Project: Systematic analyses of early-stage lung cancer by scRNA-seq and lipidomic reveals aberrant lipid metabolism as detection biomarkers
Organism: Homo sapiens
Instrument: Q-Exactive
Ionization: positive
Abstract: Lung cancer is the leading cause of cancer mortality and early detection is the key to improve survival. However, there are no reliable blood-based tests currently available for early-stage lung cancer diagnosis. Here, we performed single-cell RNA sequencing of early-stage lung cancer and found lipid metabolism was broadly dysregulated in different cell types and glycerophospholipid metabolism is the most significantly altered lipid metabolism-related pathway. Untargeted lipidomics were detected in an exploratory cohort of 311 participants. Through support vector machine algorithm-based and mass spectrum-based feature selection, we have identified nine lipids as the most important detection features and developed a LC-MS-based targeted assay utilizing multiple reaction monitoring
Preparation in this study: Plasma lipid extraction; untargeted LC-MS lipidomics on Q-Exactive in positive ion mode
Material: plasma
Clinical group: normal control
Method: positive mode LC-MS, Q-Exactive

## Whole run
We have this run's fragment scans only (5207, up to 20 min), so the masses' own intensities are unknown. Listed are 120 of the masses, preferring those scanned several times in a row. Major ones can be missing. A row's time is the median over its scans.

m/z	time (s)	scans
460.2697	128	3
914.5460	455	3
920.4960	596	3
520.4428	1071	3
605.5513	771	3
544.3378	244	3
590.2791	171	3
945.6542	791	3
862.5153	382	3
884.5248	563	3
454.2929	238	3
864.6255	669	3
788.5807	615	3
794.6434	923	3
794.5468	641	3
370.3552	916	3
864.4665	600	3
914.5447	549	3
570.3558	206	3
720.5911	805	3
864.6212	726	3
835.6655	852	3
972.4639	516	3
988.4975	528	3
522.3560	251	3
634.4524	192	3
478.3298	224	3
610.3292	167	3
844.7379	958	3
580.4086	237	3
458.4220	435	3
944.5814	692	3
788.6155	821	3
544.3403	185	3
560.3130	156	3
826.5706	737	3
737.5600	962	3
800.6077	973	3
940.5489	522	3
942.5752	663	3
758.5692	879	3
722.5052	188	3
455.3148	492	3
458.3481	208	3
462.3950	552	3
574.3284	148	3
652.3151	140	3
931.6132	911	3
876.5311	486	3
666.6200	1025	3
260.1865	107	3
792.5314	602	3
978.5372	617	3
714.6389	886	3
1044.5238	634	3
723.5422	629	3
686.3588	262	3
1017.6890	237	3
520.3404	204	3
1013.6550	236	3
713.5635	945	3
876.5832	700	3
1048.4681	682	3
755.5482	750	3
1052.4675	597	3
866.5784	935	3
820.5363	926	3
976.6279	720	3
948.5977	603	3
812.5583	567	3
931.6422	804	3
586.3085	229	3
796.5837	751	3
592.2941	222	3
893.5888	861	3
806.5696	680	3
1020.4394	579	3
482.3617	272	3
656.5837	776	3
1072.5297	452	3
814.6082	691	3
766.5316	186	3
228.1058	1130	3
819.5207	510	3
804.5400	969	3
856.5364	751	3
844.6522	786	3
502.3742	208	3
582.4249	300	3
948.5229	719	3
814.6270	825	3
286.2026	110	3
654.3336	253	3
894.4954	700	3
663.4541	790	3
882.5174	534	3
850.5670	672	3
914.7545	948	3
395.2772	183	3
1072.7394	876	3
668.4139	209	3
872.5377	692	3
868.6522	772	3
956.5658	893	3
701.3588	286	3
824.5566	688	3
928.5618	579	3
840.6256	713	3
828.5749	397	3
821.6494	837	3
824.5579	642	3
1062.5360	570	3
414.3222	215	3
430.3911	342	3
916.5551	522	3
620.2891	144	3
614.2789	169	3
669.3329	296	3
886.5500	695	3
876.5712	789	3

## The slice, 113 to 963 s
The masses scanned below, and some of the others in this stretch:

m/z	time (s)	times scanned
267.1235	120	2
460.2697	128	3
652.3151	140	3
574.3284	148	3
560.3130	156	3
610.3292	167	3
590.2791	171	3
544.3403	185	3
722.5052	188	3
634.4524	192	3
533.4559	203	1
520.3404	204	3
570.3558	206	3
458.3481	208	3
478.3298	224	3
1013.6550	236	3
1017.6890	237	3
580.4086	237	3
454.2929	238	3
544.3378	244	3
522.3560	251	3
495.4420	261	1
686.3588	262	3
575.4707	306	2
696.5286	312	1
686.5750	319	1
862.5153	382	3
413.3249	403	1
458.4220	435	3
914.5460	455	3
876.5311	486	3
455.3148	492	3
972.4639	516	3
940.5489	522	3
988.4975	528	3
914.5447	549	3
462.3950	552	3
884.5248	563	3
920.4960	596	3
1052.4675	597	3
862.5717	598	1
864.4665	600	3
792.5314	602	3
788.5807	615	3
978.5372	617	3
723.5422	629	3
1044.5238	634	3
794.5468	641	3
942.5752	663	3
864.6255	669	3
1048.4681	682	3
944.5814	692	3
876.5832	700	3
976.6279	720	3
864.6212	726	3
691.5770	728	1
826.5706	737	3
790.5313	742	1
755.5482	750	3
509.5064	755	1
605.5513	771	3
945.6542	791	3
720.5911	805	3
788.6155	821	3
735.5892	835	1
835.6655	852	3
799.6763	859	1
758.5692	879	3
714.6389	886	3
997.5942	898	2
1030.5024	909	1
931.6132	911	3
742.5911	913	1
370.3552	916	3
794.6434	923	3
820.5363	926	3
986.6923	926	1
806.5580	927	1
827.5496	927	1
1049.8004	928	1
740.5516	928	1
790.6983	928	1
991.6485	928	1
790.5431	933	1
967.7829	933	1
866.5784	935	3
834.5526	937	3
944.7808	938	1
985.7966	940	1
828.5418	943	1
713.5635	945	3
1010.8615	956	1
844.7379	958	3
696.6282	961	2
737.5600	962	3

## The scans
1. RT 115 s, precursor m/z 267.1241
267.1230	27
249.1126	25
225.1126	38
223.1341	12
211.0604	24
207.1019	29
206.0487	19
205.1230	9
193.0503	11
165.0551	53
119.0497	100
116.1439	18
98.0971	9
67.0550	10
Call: Likely formula C14H18O5 ([M+H]+, ion C14H19O5+). Confidence 0.77.
Peaks:
- 267.1230 C14H19O5+ (precursor)
- 249.1126 C14H17O4+ (loss of H2O)
- 225.1126 C12H17O4+ (loss of C2H2O)
- 223.1341 C13H19O3+ (loss of CO2)
- 211.0604 C10H11O5+ (loss of C4H8)
- 207.1019 C12H15O3+ (loss of C2H4O2)
- 205.1230 C13H17O2+ (loss of CH2O3)
- 193.0503 C10H9O4+ (loss of C4H10O)
- 165.0551 C9H9O3+ (loss of C5H10O2)
- 119.0497 C8H7O+ (loss of C6H12O4)
- 67.0550 C5H7+

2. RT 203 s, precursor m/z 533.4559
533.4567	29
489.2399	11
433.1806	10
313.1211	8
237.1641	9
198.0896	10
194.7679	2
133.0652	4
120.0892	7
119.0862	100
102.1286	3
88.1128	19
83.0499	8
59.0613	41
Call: Likely formula C32H62O4 ([M+Na]+, ion C32H62NaO4+). Confidence 0.91. Likely class: Fatty Acyls. This ion alone may not settle the call.
Peaks:
- 533.4567 C32H62NaO4+ (precursor)
- 119.0862 C9H11+
- 83.0499 C5H7O+

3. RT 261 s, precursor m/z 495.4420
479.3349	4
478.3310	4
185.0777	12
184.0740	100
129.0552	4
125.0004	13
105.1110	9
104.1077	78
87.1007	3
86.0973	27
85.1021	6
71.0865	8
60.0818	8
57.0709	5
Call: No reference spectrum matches. No formula scored well. Low-mass fragments fit 104.1077 C5H14NO+, 86.0973 C5H12N+, 85.1021 C6H13+, 71.0865 C5H11+, 60.0818 C3H10N+, 57.0709 C4H9+.

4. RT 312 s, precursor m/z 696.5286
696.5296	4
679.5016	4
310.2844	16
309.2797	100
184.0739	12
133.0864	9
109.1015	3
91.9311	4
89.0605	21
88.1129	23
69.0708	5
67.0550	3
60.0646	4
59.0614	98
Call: Composition C36H74NO11+; not identified further. Confidence 0.98. Likely class: Fatty Acyls.
Peaks:
- 696.5296 C36H74NO11+ (precursor)
- 309.2797 C20H37O2+
- 133.0864 C6H13O3+
- 89.0605 C4H9O2+
- 69.0708 C5H9+

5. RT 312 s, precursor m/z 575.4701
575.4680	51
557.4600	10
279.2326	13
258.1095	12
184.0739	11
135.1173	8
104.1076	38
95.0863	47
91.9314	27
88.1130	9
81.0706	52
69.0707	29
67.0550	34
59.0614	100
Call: Tentative composition C36H63O5+. This spectrum alone may not be enough to confirm it. Confidence 0.60.
Peaks:
- 575.4680 C36H63O5+ (precursor)
- 557.4600 C36H61O4+ (loss of H2O)
- 279.2326 C18H31O2+
- 135.1173 C10H15+
- 95.0863 C7H11+
- 81.0706 C6H9+
- 69.0707 C5H9+
- 67.0550 C5H7+

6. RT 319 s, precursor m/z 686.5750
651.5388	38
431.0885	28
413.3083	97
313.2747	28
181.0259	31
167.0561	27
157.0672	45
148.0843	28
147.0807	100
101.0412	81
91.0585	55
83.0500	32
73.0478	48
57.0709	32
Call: Precursor ion composition C43H76NO5+; no structure assigned.
Peaks:
- 651.5388 C43H71O4+ (loss of H2O + NH3)
- 413.3083 C27H41O3+
- 313.2747 C19H37O3+
- 147.0807 C10H11O+
- 83.0500 C5H7O+
- 57.0709 C4H9+

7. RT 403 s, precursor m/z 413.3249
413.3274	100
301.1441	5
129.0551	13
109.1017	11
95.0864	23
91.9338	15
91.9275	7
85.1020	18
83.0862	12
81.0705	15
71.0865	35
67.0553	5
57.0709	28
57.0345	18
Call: Composition C24H45O5+; not identified further. Confidence 0.97.
Peaks:
- 413.3274 C24H45O5+ (precursor)
- 129.0551 C6H9O3+
- 109.1017 C8H13+
- 95.0864 C7H11+
- 85.1020 C6H13+
- 83.0862 C6H11+
- 81.0705 C6H9+
- 71.0865 C5H11+
- 67.0553 C5H7+
- 57.0709 C4H9+
- 57.0345 C3H5O+

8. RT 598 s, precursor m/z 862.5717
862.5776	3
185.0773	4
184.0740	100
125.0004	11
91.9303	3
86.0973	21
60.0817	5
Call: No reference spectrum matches. No formula scored well. Low-mass fragments fit 86.0973 C5H12N+, 60.0817 C3H10N+.

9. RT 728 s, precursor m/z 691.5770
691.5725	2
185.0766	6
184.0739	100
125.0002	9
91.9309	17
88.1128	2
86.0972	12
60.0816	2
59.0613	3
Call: [M+H]+ of SM 33:0;O2, C38H79N2O6P (rule-based lipid annotation).
Peaks:
- 691.5725 C38H80N2O6P+ (precursor)
- 86.0972 C5H12N+

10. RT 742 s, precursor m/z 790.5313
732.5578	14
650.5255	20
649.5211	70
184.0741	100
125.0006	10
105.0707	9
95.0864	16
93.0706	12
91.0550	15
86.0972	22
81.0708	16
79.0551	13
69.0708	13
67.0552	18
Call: Likely formula C45H76NO8P ([M+H]+, ion C45H77NO8P+). Confidence 0.99. Likely class: Glycerophospholipids.
Peaks:
- 125.0006 C2H6O4P+
- 105.0707 C8H9+
- 95.0864 C7H11+
- 93.0706 C7H9+
- 91.0550 C7H7+
- 86.0972 C5H12N+
- 81.0708 C6H9+
- 79.0551 C6H7+
- 69.0708 C5H9+
- 67.0552 C5H7+

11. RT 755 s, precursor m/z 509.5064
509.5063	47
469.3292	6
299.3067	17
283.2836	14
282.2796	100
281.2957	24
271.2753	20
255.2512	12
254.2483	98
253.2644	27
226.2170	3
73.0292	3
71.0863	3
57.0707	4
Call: Likely formula C32H64N2O2 ([M+H]+, ion C32H65N2O2+). Confidence 0.94. Likely class: Fatty Acyls.
Peaks:
- 509.5063 C32H65N2O2+ (precursor)
- 299.3067 C18H39N2O+
- 282.2796 C18H36NO+
- 281.2957 C18H37N2+
- 271.2753 C16H35N2O+
- 254.2483 C16H32NO+
- 253.2644 C16H33N2+
Possible structures for C32H64N2O2 [M+H]+ (probability):
- 50% N-[2-(tetradecanoylamino)ethyl]hexadecanamide, CCCCCCCCCCCCCCCC(=O)NCCNC(=O)CCCCCCCCCCCCC
- 50% something else

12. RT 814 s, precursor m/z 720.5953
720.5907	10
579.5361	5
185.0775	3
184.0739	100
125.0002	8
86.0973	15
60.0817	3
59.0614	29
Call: Likely formula C40H82NO7P ([M+H]+, ion C40H83NO7P+). Confidence 0.97. Likely class: Glycerophospholipids.
Peaks:
- 720.5907 C40H83NO7P+ (precursor)
- 579.5361 C37H71O4+
- 125.0002 C2H6O4P+
- 86.0973 C5H12N+

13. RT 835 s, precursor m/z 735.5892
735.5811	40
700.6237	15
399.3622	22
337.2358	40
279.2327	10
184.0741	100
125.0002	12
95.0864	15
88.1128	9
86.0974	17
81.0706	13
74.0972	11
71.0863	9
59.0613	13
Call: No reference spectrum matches. No formula scored well. Low-mass fragments fit 95.0864 C7H11+, 88.1128 C5H14N+, 86.0974 C5H12N+, 81.0706 C6H9+, 74.0972 C4H12N+, 71.0863 C5H11+, 59.0613 C2H7N2+.

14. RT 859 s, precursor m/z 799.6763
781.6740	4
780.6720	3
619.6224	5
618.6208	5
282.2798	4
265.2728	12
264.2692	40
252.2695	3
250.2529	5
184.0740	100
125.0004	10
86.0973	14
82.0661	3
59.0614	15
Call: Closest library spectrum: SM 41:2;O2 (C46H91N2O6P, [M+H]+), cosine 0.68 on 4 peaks; too weak to name it. No formula scored well. Low-mass fragments fit 86.0973 C5H12N+, 59.0614 C2H7N2+.

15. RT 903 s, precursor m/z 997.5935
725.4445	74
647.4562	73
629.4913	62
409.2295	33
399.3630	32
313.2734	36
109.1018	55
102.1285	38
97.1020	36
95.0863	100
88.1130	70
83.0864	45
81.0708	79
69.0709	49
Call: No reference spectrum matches. No formula scored well. Low-mass fragments fit 109.1018 C8H13+, 102.1285 C6H16N+, 97.1020 C7H13+, 95.0863 C7H11+, 88.1130 C5H14N+, 83.0864 C6H11+, 81.0708 C6H9+, 69.0709 C5H9+.

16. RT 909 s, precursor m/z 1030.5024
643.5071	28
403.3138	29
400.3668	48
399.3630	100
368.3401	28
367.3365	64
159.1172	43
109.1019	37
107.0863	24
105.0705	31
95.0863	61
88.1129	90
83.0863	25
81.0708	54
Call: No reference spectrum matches. No formula scored well. Low-mass fragments fit 109.1019 C8H13+, 107.0863 C8H11+, 105.0705 C8H9+, 95.0863 C7H11+, 88.1129 C5H14N+, 83.0863 C6H11+, 81.0708 C6H9+.

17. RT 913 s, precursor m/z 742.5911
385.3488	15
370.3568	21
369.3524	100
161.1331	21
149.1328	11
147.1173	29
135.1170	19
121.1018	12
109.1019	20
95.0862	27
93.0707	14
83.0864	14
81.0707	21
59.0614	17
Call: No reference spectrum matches. No formula scored well. Low-mass fragments fit 161.1331 C12H17+, 121.1018 C9H13+, 109.1019 C8H13+, 95.0862 C7H11+, 93.0707 C7H9+, 83.0864 C6H11+, 81.0707 C6H9+, 59.0614 C2H7N2+.

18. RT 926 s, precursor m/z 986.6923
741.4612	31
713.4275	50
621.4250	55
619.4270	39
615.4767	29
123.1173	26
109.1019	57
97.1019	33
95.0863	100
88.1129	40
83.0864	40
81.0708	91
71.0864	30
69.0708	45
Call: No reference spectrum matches. No formula scored well. Low-mass fragments fit 123.1173 C9H15+, 109.1019 C8H13+, 97.1019 C7H13+, 95.0863 C7H11+, 88.1129 C5H14N+, 83.0864 C6H11+, 81.0708 C6H9+, 71.0864 C5H11+, 69.0708 C5H9+.

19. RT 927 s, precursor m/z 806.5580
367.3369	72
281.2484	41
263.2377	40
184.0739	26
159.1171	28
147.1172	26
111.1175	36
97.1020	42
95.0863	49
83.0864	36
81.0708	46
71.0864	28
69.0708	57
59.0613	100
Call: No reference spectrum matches. No formula scored well. Low-mass fragments fit 111.1175 C8H15+, 97.1020 C7H13+, 95.0863 C7H11+, 83.0864 C6H11+, 81.0708 C6H9+, 71.0864 C5H11+, 69.0708 C5H9+, 59.0613 C2H7N2+.

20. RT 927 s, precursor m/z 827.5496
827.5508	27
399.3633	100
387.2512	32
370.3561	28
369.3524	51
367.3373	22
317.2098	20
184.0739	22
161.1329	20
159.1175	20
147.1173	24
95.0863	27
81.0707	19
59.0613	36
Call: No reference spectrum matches. No formula scored well. Low-mass fragments fit 159.1175 C12H15+, 95.0863 C7H11+, 81.0707 C6H9+, 59.0613 C2H7N2+.

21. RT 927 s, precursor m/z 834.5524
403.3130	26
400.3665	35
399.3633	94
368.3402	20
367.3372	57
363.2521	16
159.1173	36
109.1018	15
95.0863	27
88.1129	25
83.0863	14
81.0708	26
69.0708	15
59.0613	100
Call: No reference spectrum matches. No formula scored well. Low-mass fragments fit 109.1018 C8H13+, 95.0863 C7H11+, 88.1129 C5H14N+, 83.0863 C6H11+, 81.0708 C6H9+, 69.0708 C5H9+, 59.0613 C2H7N2+.

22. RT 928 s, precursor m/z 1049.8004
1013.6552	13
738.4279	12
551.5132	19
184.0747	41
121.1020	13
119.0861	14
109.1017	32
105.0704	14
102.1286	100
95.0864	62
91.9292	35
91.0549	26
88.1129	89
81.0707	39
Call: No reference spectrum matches. No formula scored well. Low-mass fragments fit 121.1020 C9H13+, 119.0861 C9H11+, 109.1017 C8H13+, 105.0704 C8H9+, 102.1286 C6H16N+, 95.0864 C7H11+, 91.0549 C7H7+, 88.1129 C5H14N+, 81.0707 C6H9+.

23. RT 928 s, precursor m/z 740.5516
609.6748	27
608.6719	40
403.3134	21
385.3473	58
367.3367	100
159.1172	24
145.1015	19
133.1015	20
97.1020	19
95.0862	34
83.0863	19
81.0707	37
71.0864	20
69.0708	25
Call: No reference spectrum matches. No formula scored well. Low-mass fragments fit 97.1020 C7H13+, 95.0862 C7H11+, 83.0863 C6H11+, 81.0707 C6H9+, 71.0864 C5H11+, 69.0708 C5H9+.

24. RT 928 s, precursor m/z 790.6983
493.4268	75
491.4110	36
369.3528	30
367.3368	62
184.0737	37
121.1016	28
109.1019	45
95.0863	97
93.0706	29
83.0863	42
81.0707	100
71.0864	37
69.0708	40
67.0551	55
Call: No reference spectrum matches. No formula scored well. Low-mass fragments fit 121.1016 C9H13+, 109.1019 C8H13+, 95.0863 C7H11+, 93.0706 C7H9+, 83.0863 C6H11+, 81.0707 C6H9+, 71.0864 C5H11+, 69.0708 C5H9+, 67.0551 C5H7+.

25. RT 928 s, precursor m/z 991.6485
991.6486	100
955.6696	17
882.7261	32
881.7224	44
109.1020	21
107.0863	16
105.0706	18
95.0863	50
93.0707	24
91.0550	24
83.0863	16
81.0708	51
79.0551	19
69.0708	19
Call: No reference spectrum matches. No formula scored well. Low-mass fragments fit 109.1020 C8H13+, 107.0863 C8H11+, 105.0706 C8H9+, 95.0863 C7H11+, 93.0707 C7H9+, 91.0550 C7H7+, 83.0863 C6H11+, 81.0708 C6H9+, 79.0551 C6H7+, 69.0708 C5H9+.

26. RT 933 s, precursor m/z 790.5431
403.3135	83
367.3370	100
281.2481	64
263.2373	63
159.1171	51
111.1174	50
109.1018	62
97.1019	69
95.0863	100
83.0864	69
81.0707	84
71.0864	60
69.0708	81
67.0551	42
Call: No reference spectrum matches. No formula scored well. Low-mass fragments fit 111.1174 C8H15+, 109.1018 C8H13+, 97.1019 C7H13+, 95.0863 C7H11+, 83.0864 C6H11+, 81.0707 C6H9+, 71.0864 C5H11+, 69.0708 C5H9+, 67.0551 C5H7+.

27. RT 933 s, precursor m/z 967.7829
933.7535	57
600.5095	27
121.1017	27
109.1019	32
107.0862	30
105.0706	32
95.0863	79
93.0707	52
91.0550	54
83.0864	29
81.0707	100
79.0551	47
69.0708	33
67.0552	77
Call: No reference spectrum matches. No formula scored well. Low-mass fragments fit 121.1017 C9H13+, 109.1019 C8H13+, 107.0862 C8H11+, 105.0706 C8H9+, 95.0863 C7H11+, 93.0707 C7H9+, 91.0550 C7H7+, 83.0864 C6H11+, 81.0707 C6H9+, 79.0551 C6H7+, 69.0708 C5H9+, 67.0552 C5H7+.

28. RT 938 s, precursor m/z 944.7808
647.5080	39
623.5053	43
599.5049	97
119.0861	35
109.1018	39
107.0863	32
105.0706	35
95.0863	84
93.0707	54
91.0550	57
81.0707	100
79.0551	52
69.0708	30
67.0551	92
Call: Likely formula C61H98O6 ([M+NH4]+, ion C61H102NO6+). Confidence 0.99. Likely class: Glycerolipids.
Peaks:
- 647.5080 C43H67O4+
- 623.5053 C41H67O4+
- 599.5049 C39H67O4+
- 119.0861 C9H11+
- 109.1018 C8H13+
- 107.0863 C8H11+
- 105.0706 C8H9+
- 95.0863 C7H11+
- 93.0707 C7H9+
- 91.0550 C7H7+
- 81.0707 C6H9+
- 79.0551 C6H7+
- 69.0708 C5H9+
- 67.0551 C5H7+

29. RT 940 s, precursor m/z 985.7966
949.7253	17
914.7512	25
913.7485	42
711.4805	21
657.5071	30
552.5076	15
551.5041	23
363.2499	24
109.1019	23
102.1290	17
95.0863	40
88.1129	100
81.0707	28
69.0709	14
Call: Composition C63H105N2O6+; not identified further. This ion alone may not settle the call. Confidence 0.91.
Peaks:
- 913.7485 C59H97N2O5+ (loss of C4H8O)
- 657.5071 C43H65N2O3+
- 552.5076 C37H64N2O+•
- 551.5041 C35H67O4+
- 363.2499 C17H35N2O6+
- 109.1019 C8H13+
- 102.1290 C6H16N+
- 95.0863 C7H11+
- 88.1129 C5H14N+
- 81.0707 C6H9+
- 69.0709 C5H9+

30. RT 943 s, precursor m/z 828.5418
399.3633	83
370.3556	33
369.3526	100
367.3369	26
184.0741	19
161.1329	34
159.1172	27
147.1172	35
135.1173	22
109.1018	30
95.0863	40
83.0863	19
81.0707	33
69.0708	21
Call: Tentative composition C42H80NNaO11P+. This ion alone may not settle the call. Confidence 0.56.
Peaks:
- 161.1329 C12H17+
- 159.1172 C12H15+
- 147.1172 C11H15+
- 135.1173 C10H15+
- 109.1018 C8H13+
- 95.0863 C7H11+
- 83.0863 C6H11+
- 81.0707 C6H9+
- 69.0708 C5H9+

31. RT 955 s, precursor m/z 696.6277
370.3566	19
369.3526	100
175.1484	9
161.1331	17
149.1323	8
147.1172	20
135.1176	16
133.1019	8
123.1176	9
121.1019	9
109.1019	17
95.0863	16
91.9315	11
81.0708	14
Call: Likely formula C46H78O3 ([M+NH4]+, ion C46H82NO3+). Confidence 0.73.
Peaks:
- 369.3526 C27H45+
- 175.1484 C13H19+
- 161.1331 C12H17+
- 149.1323 C11H17+
- 147.1172 C11H15+
- 135.1176 C10H15+
- 133.1019 C10H13+
- 123.1176 C9H15+
- 121.1019 C9H13+
- 109.1019 C8H13+
- 95.0863 C7H11+
- 81.0708 C6H9+

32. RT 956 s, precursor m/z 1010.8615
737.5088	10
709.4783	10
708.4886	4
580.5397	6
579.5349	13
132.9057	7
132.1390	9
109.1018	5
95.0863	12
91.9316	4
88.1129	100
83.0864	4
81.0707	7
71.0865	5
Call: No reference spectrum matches. No formula scored well. Low-mass fragments fit 132.1390 C7H18NO+, 95.0863 C7H11+, 88.1129 C5H14N+, 81.0707 C6H9+, 71.0865 C5H11+.

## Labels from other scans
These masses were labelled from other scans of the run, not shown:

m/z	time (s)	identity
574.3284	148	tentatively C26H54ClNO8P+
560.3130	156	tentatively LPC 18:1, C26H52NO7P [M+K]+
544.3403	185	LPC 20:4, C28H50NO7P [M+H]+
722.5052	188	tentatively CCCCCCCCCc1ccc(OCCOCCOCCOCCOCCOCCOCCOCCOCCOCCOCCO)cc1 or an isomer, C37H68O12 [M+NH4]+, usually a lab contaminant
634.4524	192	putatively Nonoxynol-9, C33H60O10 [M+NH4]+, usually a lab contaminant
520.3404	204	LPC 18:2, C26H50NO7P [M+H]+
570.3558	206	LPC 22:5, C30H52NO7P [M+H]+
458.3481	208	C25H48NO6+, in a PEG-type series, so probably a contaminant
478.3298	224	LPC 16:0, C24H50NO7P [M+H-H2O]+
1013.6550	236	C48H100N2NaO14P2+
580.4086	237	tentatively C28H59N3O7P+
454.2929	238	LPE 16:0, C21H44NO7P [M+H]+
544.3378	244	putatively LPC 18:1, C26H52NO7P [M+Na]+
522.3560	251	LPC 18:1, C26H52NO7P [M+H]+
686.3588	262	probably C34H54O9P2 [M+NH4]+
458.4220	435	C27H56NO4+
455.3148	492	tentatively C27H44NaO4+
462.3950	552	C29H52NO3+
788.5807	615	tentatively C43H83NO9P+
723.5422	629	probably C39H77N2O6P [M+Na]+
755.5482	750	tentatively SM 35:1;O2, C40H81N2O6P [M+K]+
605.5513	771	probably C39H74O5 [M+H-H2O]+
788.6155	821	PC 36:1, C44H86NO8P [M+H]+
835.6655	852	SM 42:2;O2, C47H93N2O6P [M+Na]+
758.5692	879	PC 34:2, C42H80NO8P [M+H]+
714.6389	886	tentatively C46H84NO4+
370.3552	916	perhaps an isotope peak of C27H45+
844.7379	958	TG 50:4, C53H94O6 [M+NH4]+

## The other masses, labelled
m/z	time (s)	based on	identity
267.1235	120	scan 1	probably C14H18O5 [M+H]+
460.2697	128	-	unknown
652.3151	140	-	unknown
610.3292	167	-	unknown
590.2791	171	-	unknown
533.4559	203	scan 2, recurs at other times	probably C32H62O4 [M+Na]+ (perhaps background, or a peak's tail)
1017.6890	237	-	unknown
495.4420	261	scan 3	unknown
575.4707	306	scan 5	tentatively C36H63O5+
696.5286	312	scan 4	C36H74NO11+
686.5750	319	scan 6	C43H76NO5+
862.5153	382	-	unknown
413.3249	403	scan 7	C24H45O5+
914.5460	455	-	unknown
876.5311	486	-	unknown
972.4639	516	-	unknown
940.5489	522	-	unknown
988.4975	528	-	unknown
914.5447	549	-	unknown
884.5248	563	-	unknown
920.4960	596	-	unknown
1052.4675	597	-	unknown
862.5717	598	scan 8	unknown
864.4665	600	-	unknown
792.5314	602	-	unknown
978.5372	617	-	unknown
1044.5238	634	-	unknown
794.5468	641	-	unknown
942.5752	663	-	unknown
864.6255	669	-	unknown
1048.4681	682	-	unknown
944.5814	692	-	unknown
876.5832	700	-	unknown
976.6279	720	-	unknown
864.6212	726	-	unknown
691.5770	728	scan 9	SM 33:0;O2, C38H79N2O6P [M+H]+
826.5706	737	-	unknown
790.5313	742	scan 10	probably C45H76NO8P [M+H]+
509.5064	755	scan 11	probably C32H64N2O2 [M+H]+
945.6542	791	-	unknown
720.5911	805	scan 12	probably C40H82NO7P [M+H]+
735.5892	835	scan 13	unknown
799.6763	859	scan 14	unknown
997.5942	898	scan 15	unknown
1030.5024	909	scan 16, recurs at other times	unknown (perhaps background, or a peak's tail)
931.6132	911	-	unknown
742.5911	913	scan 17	unknown
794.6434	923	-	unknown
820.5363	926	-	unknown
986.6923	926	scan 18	unknown
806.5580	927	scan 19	unknown
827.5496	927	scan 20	unknown
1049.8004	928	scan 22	unknown
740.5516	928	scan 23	unknown
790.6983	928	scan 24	unknown
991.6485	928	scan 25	unknown
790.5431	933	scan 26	unknown
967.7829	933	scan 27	unknown
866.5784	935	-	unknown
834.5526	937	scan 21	unknown
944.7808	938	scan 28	probably C61H98O6 [M+NH4]+
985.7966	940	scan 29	probably C63H105N2O6+
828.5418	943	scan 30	tentatively C42H80NNaO11P+
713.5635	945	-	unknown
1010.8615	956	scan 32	unknown
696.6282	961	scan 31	probably C46H78O3 [M+NH4]+
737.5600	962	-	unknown